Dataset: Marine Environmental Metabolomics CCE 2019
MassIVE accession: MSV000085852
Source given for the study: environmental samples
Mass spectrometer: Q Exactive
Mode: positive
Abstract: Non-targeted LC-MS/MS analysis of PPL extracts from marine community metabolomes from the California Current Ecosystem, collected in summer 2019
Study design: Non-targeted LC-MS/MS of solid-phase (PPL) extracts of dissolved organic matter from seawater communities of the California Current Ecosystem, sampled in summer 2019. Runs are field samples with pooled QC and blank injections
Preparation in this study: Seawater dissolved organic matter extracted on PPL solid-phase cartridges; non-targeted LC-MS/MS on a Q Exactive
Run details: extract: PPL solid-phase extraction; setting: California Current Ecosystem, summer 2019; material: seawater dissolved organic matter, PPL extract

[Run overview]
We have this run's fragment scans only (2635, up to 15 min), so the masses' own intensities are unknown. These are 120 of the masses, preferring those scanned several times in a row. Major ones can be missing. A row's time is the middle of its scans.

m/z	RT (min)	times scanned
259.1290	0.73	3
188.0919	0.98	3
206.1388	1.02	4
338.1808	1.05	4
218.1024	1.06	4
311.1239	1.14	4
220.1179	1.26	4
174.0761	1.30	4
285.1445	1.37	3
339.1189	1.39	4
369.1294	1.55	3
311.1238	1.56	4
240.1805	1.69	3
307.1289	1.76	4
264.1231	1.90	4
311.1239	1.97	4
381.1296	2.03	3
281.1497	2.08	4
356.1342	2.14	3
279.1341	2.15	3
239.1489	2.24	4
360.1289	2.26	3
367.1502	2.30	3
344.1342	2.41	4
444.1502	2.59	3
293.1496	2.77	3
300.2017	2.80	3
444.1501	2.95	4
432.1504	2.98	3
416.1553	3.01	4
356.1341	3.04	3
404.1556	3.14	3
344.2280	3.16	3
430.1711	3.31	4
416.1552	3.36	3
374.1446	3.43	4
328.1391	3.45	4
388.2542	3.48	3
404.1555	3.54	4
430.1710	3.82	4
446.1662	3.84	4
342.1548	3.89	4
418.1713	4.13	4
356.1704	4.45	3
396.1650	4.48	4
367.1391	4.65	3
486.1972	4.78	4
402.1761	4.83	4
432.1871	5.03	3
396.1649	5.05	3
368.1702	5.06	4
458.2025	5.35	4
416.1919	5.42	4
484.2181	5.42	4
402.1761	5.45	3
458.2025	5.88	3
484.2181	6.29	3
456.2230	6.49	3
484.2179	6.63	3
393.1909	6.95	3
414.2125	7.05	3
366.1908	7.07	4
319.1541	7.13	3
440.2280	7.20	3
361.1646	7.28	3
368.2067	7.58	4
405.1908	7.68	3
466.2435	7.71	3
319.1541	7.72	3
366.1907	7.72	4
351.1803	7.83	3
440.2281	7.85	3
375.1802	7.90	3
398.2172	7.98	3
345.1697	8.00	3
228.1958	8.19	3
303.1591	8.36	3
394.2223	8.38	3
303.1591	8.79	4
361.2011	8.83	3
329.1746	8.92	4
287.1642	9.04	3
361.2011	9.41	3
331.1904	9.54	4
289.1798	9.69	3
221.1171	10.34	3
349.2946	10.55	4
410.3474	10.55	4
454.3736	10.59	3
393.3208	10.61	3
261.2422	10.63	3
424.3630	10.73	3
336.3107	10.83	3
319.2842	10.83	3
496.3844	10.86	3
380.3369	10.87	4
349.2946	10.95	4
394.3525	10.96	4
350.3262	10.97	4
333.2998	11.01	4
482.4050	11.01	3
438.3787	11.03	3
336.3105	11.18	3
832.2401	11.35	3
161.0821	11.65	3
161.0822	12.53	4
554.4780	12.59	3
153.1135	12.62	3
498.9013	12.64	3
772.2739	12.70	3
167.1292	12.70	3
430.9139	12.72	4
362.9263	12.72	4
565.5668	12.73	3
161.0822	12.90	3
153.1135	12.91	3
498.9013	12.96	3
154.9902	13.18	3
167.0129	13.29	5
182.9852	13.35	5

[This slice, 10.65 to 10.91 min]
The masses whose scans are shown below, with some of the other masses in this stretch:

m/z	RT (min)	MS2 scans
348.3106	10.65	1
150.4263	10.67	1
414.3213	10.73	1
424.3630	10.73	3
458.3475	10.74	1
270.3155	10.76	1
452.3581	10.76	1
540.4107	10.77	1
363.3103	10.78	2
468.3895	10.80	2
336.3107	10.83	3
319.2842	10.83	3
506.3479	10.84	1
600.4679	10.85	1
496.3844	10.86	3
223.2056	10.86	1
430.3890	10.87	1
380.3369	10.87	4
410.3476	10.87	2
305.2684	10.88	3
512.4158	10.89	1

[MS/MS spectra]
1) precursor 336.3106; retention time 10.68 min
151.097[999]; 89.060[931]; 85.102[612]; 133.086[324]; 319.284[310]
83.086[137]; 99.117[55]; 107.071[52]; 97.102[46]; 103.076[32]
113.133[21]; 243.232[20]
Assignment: Likely Triethylene Glycol Monododecyl Ether, CCCCCCCCCCCCOCCOCCOCCO or a close isomer (C18H38O4, [M+NH4]+). (p = 0.72).
Assigned peaks: 83.086 = C6H11+; 85.102 = C6H13+; 97.102 = C7H13+; 99.117 = C7H15+; 107.071 = C4H11O3+; 151.097 = C6H15O4+ loss of C12H27N; 319.284 = C18H39O4+ loss of NH3

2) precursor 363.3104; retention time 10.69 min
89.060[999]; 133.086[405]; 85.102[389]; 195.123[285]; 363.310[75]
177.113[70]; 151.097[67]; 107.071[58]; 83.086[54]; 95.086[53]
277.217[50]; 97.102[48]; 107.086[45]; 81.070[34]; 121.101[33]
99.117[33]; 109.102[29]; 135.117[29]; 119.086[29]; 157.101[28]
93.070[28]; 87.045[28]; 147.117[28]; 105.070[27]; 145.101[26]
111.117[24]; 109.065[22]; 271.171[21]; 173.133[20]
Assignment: [M+H]+ of C20H42O5; a weak lead is 3,6,9,12-Tetraoxatetracosan-1-ol, CCCCCCCCCCCCOCCOCCOCCOCCO or something close to it. (p = 0.58).
Ranked candidates for C20H42O5 [M+H]+: 3,6,9,12-Tetraoxatetracosan-1-ol, CCCCCCCCCCCCOCCOCCOCCOCCO, p=0.30; 2-[2-[2-[2-(3-methylundecoxy)ethoxy]ethoxy]ethoxy]ethanol, CCCCCCCCC(C)CCOCCOCCOCCOCCO, p=0.03; none of these, p=0.67
Assigned peaks: 83.086 = C6H11+; 85.102 = C6H13+; 95.086 = C7H11+; 97.102 = C7H13+; 107.071 = C4H11O3+; 107.086 = C8H11+; 151.097 = C6H15O4+; 195.123 = C8H19O5+ loss of C12H24; 363.310 = C20H43O5+ precursor

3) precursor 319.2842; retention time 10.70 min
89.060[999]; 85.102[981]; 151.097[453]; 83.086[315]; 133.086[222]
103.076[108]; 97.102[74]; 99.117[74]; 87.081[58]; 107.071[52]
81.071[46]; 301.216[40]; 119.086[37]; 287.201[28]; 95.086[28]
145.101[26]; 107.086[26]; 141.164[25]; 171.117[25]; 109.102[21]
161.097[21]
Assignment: Elutes with scan 1, and the two masses fit one molecule, C18H38O4, as [M+NH4]+ there and [M+H]+ here. Likely Triethylene Glycol Monododecyl Ether, CCCCCCCCCCCCOCCOCCOCCO or a close isomer (C18H38O4, [M+H]+). (p = 0.77).
Assigned peaks: 81.071 = C6H9+; 83.086 = C6H11+; 85.102 = C6H13+; 87.081 = C5H11O+; 97.102 = C7H13+; 99.117 = C7H15+; 103.076 = C5H11O2+; 107.071 = C4H11O3+; 151.097 = C6H15O4+ loss of C12H24

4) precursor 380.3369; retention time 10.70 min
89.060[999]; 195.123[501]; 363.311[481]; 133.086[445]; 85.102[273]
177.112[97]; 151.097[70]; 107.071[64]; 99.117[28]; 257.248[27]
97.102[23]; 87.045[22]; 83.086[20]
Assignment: Likely 3,6,9,12-Tetraoxatetracosan-1-ol, CCCCCCCCCCCCOCCOCCOCCOCCO or a close isomer (C20H42O5, [M+NH4]+). (p = 0.83).
Assigned peaks: 85.102 = C6H13+; 107.071 = C4H11O3+; 151.097 = C6H15O4+; 195.123 = C8H19O5+ loss of C12H27N; 363.311 = C20H43O5+ loss of NH3

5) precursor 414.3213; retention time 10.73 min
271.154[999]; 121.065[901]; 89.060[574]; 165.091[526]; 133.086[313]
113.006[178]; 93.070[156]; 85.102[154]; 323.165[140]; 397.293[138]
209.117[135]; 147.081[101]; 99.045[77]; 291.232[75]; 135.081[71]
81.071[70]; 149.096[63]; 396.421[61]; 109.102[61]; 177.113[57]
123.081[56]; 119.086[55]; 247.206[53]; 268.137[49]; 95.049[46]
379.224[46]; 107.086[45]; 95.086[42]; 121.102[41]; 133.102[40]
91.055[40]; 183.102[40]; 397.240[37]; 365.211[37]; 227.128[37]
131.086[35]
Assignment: C23H44NO5+; most likely C23H40O5 as [M+NH4]+. No structure assigned. (p = 0.97).
Assigned peaks: 81.071 = C6H9+; 85.102 = C6H13+; 93.070 = C7H9+; 95.049 = C6H7O+; 95.086 = C7H11+; 99.045 = C5H7O2+; 107.086 = C8H11+; 109.102 = C8H13+; 119.086 = C9H11+; 121.065 = C8H9O+; 121.102 = C9H13+; 123.081 = C8H11O+; 133.102 = C10H13+; 135.081 = C9H11O+; 147.081 = C10H11O+; 149.096 = C10H13O+; 165.091 = C10H13O2+; 209.117 = C12H17O3+; 271.154 = C14H23O5+ loss of C9H21N

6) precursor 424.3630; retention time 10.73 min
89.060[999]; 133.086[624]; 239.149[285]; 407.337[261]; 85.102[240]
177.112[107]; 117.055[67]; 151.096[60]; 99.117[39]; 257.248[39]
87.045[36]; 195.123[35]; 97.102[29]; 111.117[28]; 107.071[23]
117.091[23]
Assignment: Likely Laureth-5, CCCCCCCCCCCCOCCOCCOCCOCCOCCO or a close isomer (C22H46O6, [M+NH4]+). (p = 0.82).
Assigned peaks: 85.102 = C6H13+; 117.055 = C5H9O3+; 151.096 = C6H15O4+; 239.149 = C10H23O6+ loss of C12H27N; 407.337 = C22H47O6+ loss of NH3

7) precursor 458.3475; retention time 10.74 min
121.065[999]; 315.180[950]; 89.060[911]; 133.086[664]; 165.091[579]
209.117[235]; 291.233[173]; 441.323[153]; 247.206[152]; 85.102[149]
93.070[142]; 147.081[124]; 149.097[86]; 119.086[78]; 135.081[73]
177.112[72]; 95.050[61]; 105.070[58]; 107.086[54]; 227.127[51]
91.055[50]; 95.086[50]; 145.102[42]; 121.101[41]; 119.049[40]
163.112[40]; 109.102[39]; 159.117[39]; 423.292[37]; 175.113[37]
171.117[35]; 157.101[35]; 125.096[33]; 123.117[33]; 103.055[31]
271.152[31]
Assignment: C25H48NO6+; most likely C25H44O6 as [M+NH4]+. No structure assigned. (p = 0.99).
Ranked candidates for C25H44O6 [M+NH4]+: CCCCCCC(C)(C)c1ccc(OCCOCCOCCOCCOCCO)cc1, p=0.28; CCCCCCCCCc1ccc(OCCOCCOCCOCCOCCO)cc1, p=0.14; none of these, p=0.58
Assigned peaks: 85.102 = C6H13+; 91.055 = C7H7+; 93.070 = C7H9+; 95.050 = C6H7O+; 95.086 = C7H11+; 105.070 = C8H9+; 107.086 = C8H11+; 119.049 = C8H7O+; 119.086 = C9H11+; 121.065 = C8H9O+; 121.101 = C9H13+; 135.081 = C9H11O+; 145.102 = C11H13+; 147.081 = C10H11O+; 149.097 = C10H13O+; 163.112 = C11H15O+; 165.091 = C10H13O2+; 209.117 = C12H17O3+; 247.206 = C17H27O+; 315.180 = C16H27O6+ loss of C9H21N; 441.323 = C25H45O6+ loss of NH3

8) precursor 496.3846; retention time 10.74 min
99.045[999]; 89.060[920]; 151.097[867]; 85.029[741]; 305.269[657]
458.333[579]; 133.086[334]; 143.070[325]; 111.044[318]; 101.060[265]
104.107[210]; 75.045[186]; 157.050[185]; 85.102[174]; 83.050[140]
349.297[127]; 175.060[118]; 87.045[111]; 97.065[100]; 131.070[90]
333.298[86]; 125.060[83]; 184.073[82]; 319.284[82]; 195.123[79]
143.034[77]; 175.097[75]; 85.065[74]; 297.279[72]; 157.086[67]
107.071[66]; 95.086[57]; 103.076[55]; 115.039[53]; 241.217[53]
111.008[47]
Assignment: Tentative composition C25H54NO8+. A better scan would help confirm this. (p = 0.80).
Assigned peaks: 75.045 = C3H7O2+; 83.050 = C5H7O+; 85.029 = C4H5O2+; 85.065 = C5H9O+; 85.102 = C6H13+; 87.045 = C4H7O2+; 89.060 = C4H9O2+; 95.086 = C7H11+; 97.065 = C6H9O+; 99.045 = C5H7O2+; 101.060 = C5H9O2+; 103.076 = C5H11O2+; 107.071 = C4H11O3+; 111.008 = C5H3O3+; 111.044 = C6H7O2+; 115.039 = C5H7O3+; 125.060 = C7H9O2+; 131.070 = C6H11O3+; 133.086 = C6H13O3+; 143.034 = C6H7O4+; 143.070 = C7H11O3+; 151.097 = C6H15O4+; 157.050 = C7H9O4+; 157.086 = C8H13O3+; 175.060 = C7H11O5+; 175.097 = C8H15O4+; 195.123 = C8H19O5+; 241.217 = C15H29O2+; 305.269 = C17H37O4+ loss of C8H17NO4; 349.297 = C19H41O5+ loss of C6H13NO3

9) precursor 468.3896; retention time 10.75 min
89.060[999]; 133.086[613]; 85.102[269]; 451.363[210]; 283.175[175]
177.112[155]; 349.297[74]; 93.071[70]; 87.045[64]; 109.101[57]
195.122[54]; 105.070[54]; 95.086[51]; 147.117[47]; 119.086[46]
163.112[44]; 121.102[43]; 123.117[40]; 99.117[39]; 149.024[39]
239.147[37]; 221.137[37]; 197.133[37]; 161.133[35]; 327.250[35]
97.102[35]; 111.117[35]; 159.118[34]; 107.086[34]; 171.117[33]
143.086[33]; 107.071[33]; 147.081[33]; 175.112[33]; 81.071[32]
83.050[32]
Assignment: C24H54NO7+; most likely C24H50O7 as [M+NH4]+. No structure assigned. (p = 0.79). Likely class: Organooxygen compounds.
Ranked candidates for C24H50O7 [M+NH4]+: Hexaethylene glycol monododecyl ether, CCCCCCCCCCCCOCCOCCOCCOCCOCCOCCO, p=0.38; CCCCCCCCCCC(C)OCCOCCOCCOCCOCCOCCO (in silico), p=0.05; none of these, p=0.57
Assigned peaks: 85.102 = C6H13+; 87.045 = C4H7O2+; 93.071 = C7H9+; 95.086 = C7H11+; 105.070 = C8H9+; 109.101 = C8H13+; 119.086 = C9H11+; 121.102 = C9H13+; 123.117 = C9H15+; 147.117 = C11H15+; 163.112 = C11H15O+; 349.297 = C19H41O5+ loss of C5H13NO2

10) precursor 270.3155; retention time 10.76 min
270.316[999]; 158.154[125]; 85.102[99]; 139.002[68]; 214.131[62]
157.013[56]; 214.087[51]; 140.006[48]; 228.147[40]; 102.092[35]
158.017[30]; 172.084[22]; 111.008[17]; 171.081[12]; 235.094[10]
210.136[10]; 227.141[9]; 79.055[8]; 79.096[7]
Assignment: Composition C18H40N+; not identified further.

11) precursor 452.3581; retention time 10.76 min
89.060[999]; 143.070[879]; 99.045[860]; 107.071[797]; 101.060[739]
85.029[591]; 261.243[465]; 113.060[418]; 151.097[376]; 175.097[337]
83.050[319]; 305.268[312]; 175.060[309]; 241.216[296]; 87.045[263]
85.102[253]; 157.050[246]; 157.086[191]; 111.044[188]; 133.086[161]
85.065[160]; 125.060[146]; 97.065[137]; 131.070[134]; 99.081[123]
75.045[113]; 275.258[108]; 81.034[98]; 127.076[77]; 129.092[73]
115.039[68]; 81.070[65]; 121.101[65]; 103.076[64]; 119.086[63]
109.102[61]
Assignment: C23H50NO7+; most likely C23H46O7 as [M+NH4]+. No structure assigned. (p = 0.70).
Assigned peaks: 75.045 = C3H7O2+; 81.034 = C5H5O+; 81.070 = C6H9+; 83.050 = C5H7O+; 85.029 = C4H5O2+; 85.065 = C5H9O+; 85.102 = C6H13+; 87.045 = C4H7O2+; 89.060 = C4H9O2+; 97.065 = C6H9O+; 99.045 = C5H7O2+; 99.081 = C6H11O+; 101.060 = C5H9O2+; 103.076 = C5H11O2+; 107.071 = C4H11O3+; 109.102 = C8H13+; 111.044 = C6H7O2+; 113.060 = C6H9O2+; 115.039 = C5H7O3+; 119.086 = C9H11+; 121.101 = C9H13+; 125.060 = C7H9O2+; 127.076 = C7H11O2+; 129.092 = C7H13O2+; 131.070 = C6H11O3+; 133.086 = C6H13O3+; 143.070 = C7H11O3+; 151.097 = C6H15O4+; 157.050 = C7H9O4+; 157.086 = C8H13O3+; 175.060 = C7H11O5+; 175.097 = C8H15O4+; 241.216 = C15H29O2+; 261.243 = C15H33O3+ loss of C8H17NO4; 275.258 = C16H35O3+ loss of C7H15NO4

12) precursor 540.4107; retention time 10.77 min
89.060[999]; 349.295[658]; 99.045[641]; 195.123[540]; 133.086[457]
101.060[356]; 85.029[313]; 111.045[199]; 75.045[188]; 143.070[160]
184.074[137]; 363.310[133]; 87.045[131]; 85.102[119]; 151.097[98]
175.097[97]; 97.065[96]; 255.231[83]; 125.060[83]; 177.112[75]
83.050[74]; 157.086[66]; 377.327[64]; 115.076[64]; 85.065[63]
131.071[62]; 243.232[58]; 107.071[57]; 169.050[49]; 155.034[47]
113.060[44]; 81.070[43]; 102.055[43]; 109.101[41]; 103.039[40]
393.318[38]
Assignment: C27H58NO9+; most likely C27H54O9 as [M+NH4]+. No structure assigned. (p = 0.87).
Assigned peaks: 75.045 = C3H7O2+; 81.070 = C6H9+; 83.050 = C5H7O+; 85.029 = C4H5O2+; 85.065 = C5H9O+; 85.102 = C6H13+; 87.045 = C4H7O2+; 89.060 = C4H9O2+; 97.065 = C6H9O+; 99.045 = C5H7O2+; 101.060 = C5H9O2+; 103.039 = C4H7O3+; 107.071 = C4H11O3+; 109.101 = C8H13+; 111.045 = C6H7O2+; 113.060 = C6H9O2+; 115.076 = C6H11O2+; 125.060 = C7H9O2+; 131.071 = C6H11O3+; 133.086 = C6H13O3+; 143.070 = C7H11O3+; 151.097 = C6H15O4+; 155.034 = C7H7O4+; 157.086 = C8H13O3+; 169.050 = C8H9O4+; 175.097 = C8H15O4+; 177.112 = C8H17O4+; 195.123 = C8H19O5+; 349.295 = C19H41O5+ loss of C8H17NO4; 377.327 = C21H45O5+ loss of C6H13NO4

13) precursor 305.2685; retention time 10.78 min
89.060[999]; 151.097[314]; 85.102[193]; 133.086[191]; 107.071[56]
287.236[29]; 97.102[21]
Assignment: Composition C17H37O4+; not identified further. (p = 1.00). Likely class: Organooxygen compounds.
Assigned peaks: 85.102 = C6H13+; 107.071 = C4H11O3+ loss of C13H26O; 151.097 = C6H15O4+ loss of C11H22

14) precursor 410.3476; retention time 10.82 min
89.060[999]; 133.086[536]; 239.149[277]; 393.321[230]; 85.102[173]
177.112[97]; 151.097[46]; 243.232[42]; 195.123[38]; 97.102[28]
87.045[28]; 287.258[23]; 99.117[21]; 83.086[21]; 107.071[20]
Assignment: [M+NH4]+ of C21H44O6; a weak lead is 2-[2-[2-[2-(2-undecoxyethoxy)ethoxy]ethoxy]ethoxy]ethanol, CCCCCCCCCCCOCCOCCOCCOCCOCCO or something close to it. (p = 0.66).
Assigned peaks: 85.102 = C6H13+; 151.097 = C6H15O4+; 239.149 = C10H23O6+ loss of C11H25N; 393.321 = C21H45O6+ loss of NH3

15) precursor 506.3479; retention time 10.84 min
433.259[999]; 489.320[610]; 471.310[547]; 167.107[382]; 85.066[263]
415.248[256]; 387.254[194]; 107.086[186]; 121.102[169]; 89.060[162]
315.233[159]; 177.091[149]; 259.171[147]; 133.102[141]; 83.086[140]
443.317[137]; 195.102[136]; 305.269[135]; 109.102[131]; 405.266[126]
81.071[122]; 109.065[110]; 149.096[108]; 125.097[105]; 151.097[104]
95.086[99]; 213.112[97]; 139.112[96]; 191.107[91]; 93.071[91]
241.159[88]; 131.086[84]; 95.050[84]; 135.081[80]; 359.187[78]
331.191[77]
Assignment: C29H48NO6+; most likely C29H44O6 as [M+NH4]+. No structure assigned. (p = 0.93).
Assigned peaks: 81.071 = C6H9+; 83.086 = C6H11+; 85.066 = C5H9O+; 93.071 = C7H9+; 95.050 = C6H7O+; 95.086 = C7H11+; 107.086 = C8H11+; 109.065 = C7H9O+; 109.102 = C8H13+; 121.102 = C9H13+; 125.097 = C8H13O+; 131.086 = C10H11+; 133.102 = C10H13+; 135.081 = C9H11O+; 139.112 = C9H15O+; 149.096 = C10H13O+; 151.097 = C6H15O4+; 167.107 = C10H15O2+; 177.091 = C11H13O2+; 191.107 = C12H15O2+; 195.102 = C11H15O3+; 213.112 = C11H17O4+; 241.159 = C17H21O+; 259.171 = C17H23O2+; 305.269 = C17H37O4+; 315.233 = C21H31O2+ loss of C8H17NO4; 331.191 = C20H27O4+ loss of C9H21NO2; 387.254 = C24H35O4+ loss of C5H13NO2; 405.266 = C24H37O5+ loss of C5H11NO; 433.259 = C25H37O6+ loss of C4H11N; 443.317 = C28H43O4+ loss of CH5NO2; 471.310 = C29H43O5+ loss of H2O + NH3

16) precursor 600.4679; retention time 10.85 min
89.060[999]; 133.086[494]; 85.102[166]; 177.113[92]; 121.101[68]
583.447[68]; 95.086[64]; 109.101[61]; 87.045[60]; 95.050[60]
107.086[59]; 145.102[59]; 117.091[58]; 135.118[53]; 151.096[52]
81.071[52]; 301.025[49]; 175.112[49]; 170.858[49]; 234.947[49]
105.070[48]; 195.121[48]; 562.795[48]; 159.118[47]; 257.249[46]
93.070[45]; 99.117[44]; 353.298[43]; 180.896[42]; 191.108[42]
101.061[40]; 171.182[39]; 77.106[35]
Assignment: Likely Polidocanol, CCCCCCCCCCCCOCCOCCOCCOCCOCCOCCOCCOCCOCCO or a close isomer (C30H62O10, [M+NH4]+). (p = 0.90).
Ranked candidates for C30H62O10 [M+NH4]+: Polidocanol, CCCCCCCCCCCCOCCOCCOCCOCCOCCOCCOCCOCCOCCO, p=0.27; none of these, p=0.73
Assigned peaks: 81.071 = C6H9+; 85.102 = C6H13+; 87.045 = C4H7O2+; 89.060 = C4H9O2+; 93.070 = C7H9+; 95.050 = C6H7O+; 95.086 = C7H11+; 99.117 = C7H15+; 101.061 = C5H9O2+; 105.070 = C8H9+; 107.086 = C8H11+; 109.101 = C8H13+; 117.091 = C6H13O2+; 121.101 = C9H13+; 133.086 = C6H13O3+; 135.118 = C10H15+; 145.102 = C11H13+; 151.096 = C6H15O4+; 159.118 = C12H15+; 175.112 = C12H15O+; 177.113 = C8H17O4+; 191.108 = C12H15O2+; 257.249 = C16H33O2+

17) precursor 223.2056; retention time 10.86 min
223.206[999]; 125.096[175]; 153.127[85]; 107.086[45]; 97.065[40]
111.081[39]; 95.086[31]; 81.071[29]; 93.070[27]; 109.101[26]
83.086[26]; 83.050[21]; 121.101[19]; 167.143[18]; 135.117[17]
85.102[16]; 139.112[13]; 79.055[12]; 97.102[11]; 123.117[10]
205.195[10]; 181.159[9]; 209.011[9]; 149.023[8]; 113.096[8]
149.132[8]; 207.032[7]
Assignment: Composition C15H27O+; not identified further. (p = 1.00).
Assigned peaks: 79.055 = C6H7+ loss of C9H20O; 81.071 = C6H9+ loss of C9H18O; 83.050 = C5H7O+ loss of C10H20; 83.086 = C6H11+ loss of C9H16O; 85.102 = C6H13+ loss of C9H14O; 93.070 = C7H9+ loss of C8H18O; 95.086 = C7H11+ loss of C8H16O; 97.065 = C6H9O+ loss of C9H18; 97.102 = C7H13+ loss of C8H14O; 107.086 = C8H11+ loss of C7H16O; 109.101 = C8H13+ loss of C7H14O; 111.081 = C7H11O+ loss of C8H16; 113.096 = C7H13O+ loss of C8H14; 121.101 = C9H13+ loss of C6H14O; 123.117 = C9H15+ loss of C6H12O; 125.096 = C8H13O+ loss of C7H14; 135.117 = C10H15+ loss of C5H12O; 139.112 = C9H15O+ loss of C6H12; 149.132 = C11H17+ loss of C4H10O; 153.127 = C10H17O+ loss of C5H10; 167.143 = C11H19O+ loss of C4H8; 181.159 = C12H21O+ loss of C3H6; 223.206 = C15H27O+ precursor

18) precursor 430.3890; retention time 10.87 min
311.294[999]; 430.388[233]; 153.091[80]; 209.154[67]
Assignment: Composition C25H52NO4+; not identified further. (p = 0.93).
Assigned peaks: 153.091 = C9H13O2+; 209.154 = C13H21O2+; 311.294 = C20H39O2+ loss of C5H13NO2; 430.388 = C25H52NO4+ precursor

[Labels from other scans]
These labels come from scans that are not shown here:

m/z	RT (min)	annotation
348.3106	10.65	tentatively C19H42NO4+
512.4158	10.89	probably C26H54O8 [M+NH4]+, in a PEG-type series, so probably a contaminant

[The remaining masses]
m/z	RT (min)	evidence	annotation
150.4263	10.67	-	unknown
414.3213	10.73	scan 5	probably C23H40O5 [M+NH4]+
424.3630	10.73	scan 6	likely Laureth-5 or an isomer, C22H46O6 [M+NH4]+, usually a lab contaminant
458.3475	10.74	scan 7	probably C25H44O6 [M+NH4]+
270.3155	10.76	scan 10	probably C18H40N+
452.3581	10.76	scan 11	probably C23H46O7 [M+NH4]+, in a PEG-type series, so probably a contaminant
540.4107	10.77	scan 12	probably C27H54O9 [M+NH4]+, in a PEG-type series, so probably a contaminant
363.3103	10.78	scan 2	tentatively 3,6,9,12-Tetraoxatetracosan-1-ol or an isomer, C20H42O5 [M+H]+, usually a lab contaminant
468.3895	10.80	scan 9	probably C24H50O7 [M+NH4]+, in a PEG-type series, so probably a contaminant
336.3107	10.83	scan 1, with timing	probably [M+NH4]+ of the molecule that gives 319.2842 (likely Triethylene Glycol Monododecyl Ether or an isomer), usually a lab contaminant
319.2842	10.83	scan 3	likely Triethylene Glycol Monododecyl Ether or an isomer, C18H38O4 [M+H]+, usually a lab contaminant
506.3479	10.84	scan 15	probably C29H44O6 [M+NH4]+
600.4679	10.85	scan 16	likely Polidocanol or an isomer, C30H62O10 [M+NH4]+, usually a lab contaminant
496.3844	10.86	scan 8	tentatively C25H54NO8+, in a PEG-type series, so probably a contaminant
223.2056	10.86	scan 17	C15H27O+
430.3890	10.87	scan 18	C25H52NO4+
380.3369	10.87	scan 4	likely 3,6,9,12-Tetraoxatetracosan-1-ol or an isomer, C20H42O5 [M+NH4]+, usually a lab contaminant
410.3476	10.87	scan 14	tentatively 2-[2-[2-[2-(2-undecoxyethoxy)ethoxy]ethoxy]ethoxy]ethanol or an isomer, C21H44O6 [M+NH4]+, usually a lab contaminant
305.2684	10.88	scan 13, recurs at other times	C17H37O4+ (perhaps background, or a peak's tail)

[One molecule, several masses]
- At 10.83 min, 2 masses probably come from one molecule, likely Triethylene Glycol Monododecyl Ether or an isomer (C18H38O4), usually a lab contaminant: 319.2842 [M+H]+ and 336.3107 [M+NH4]+.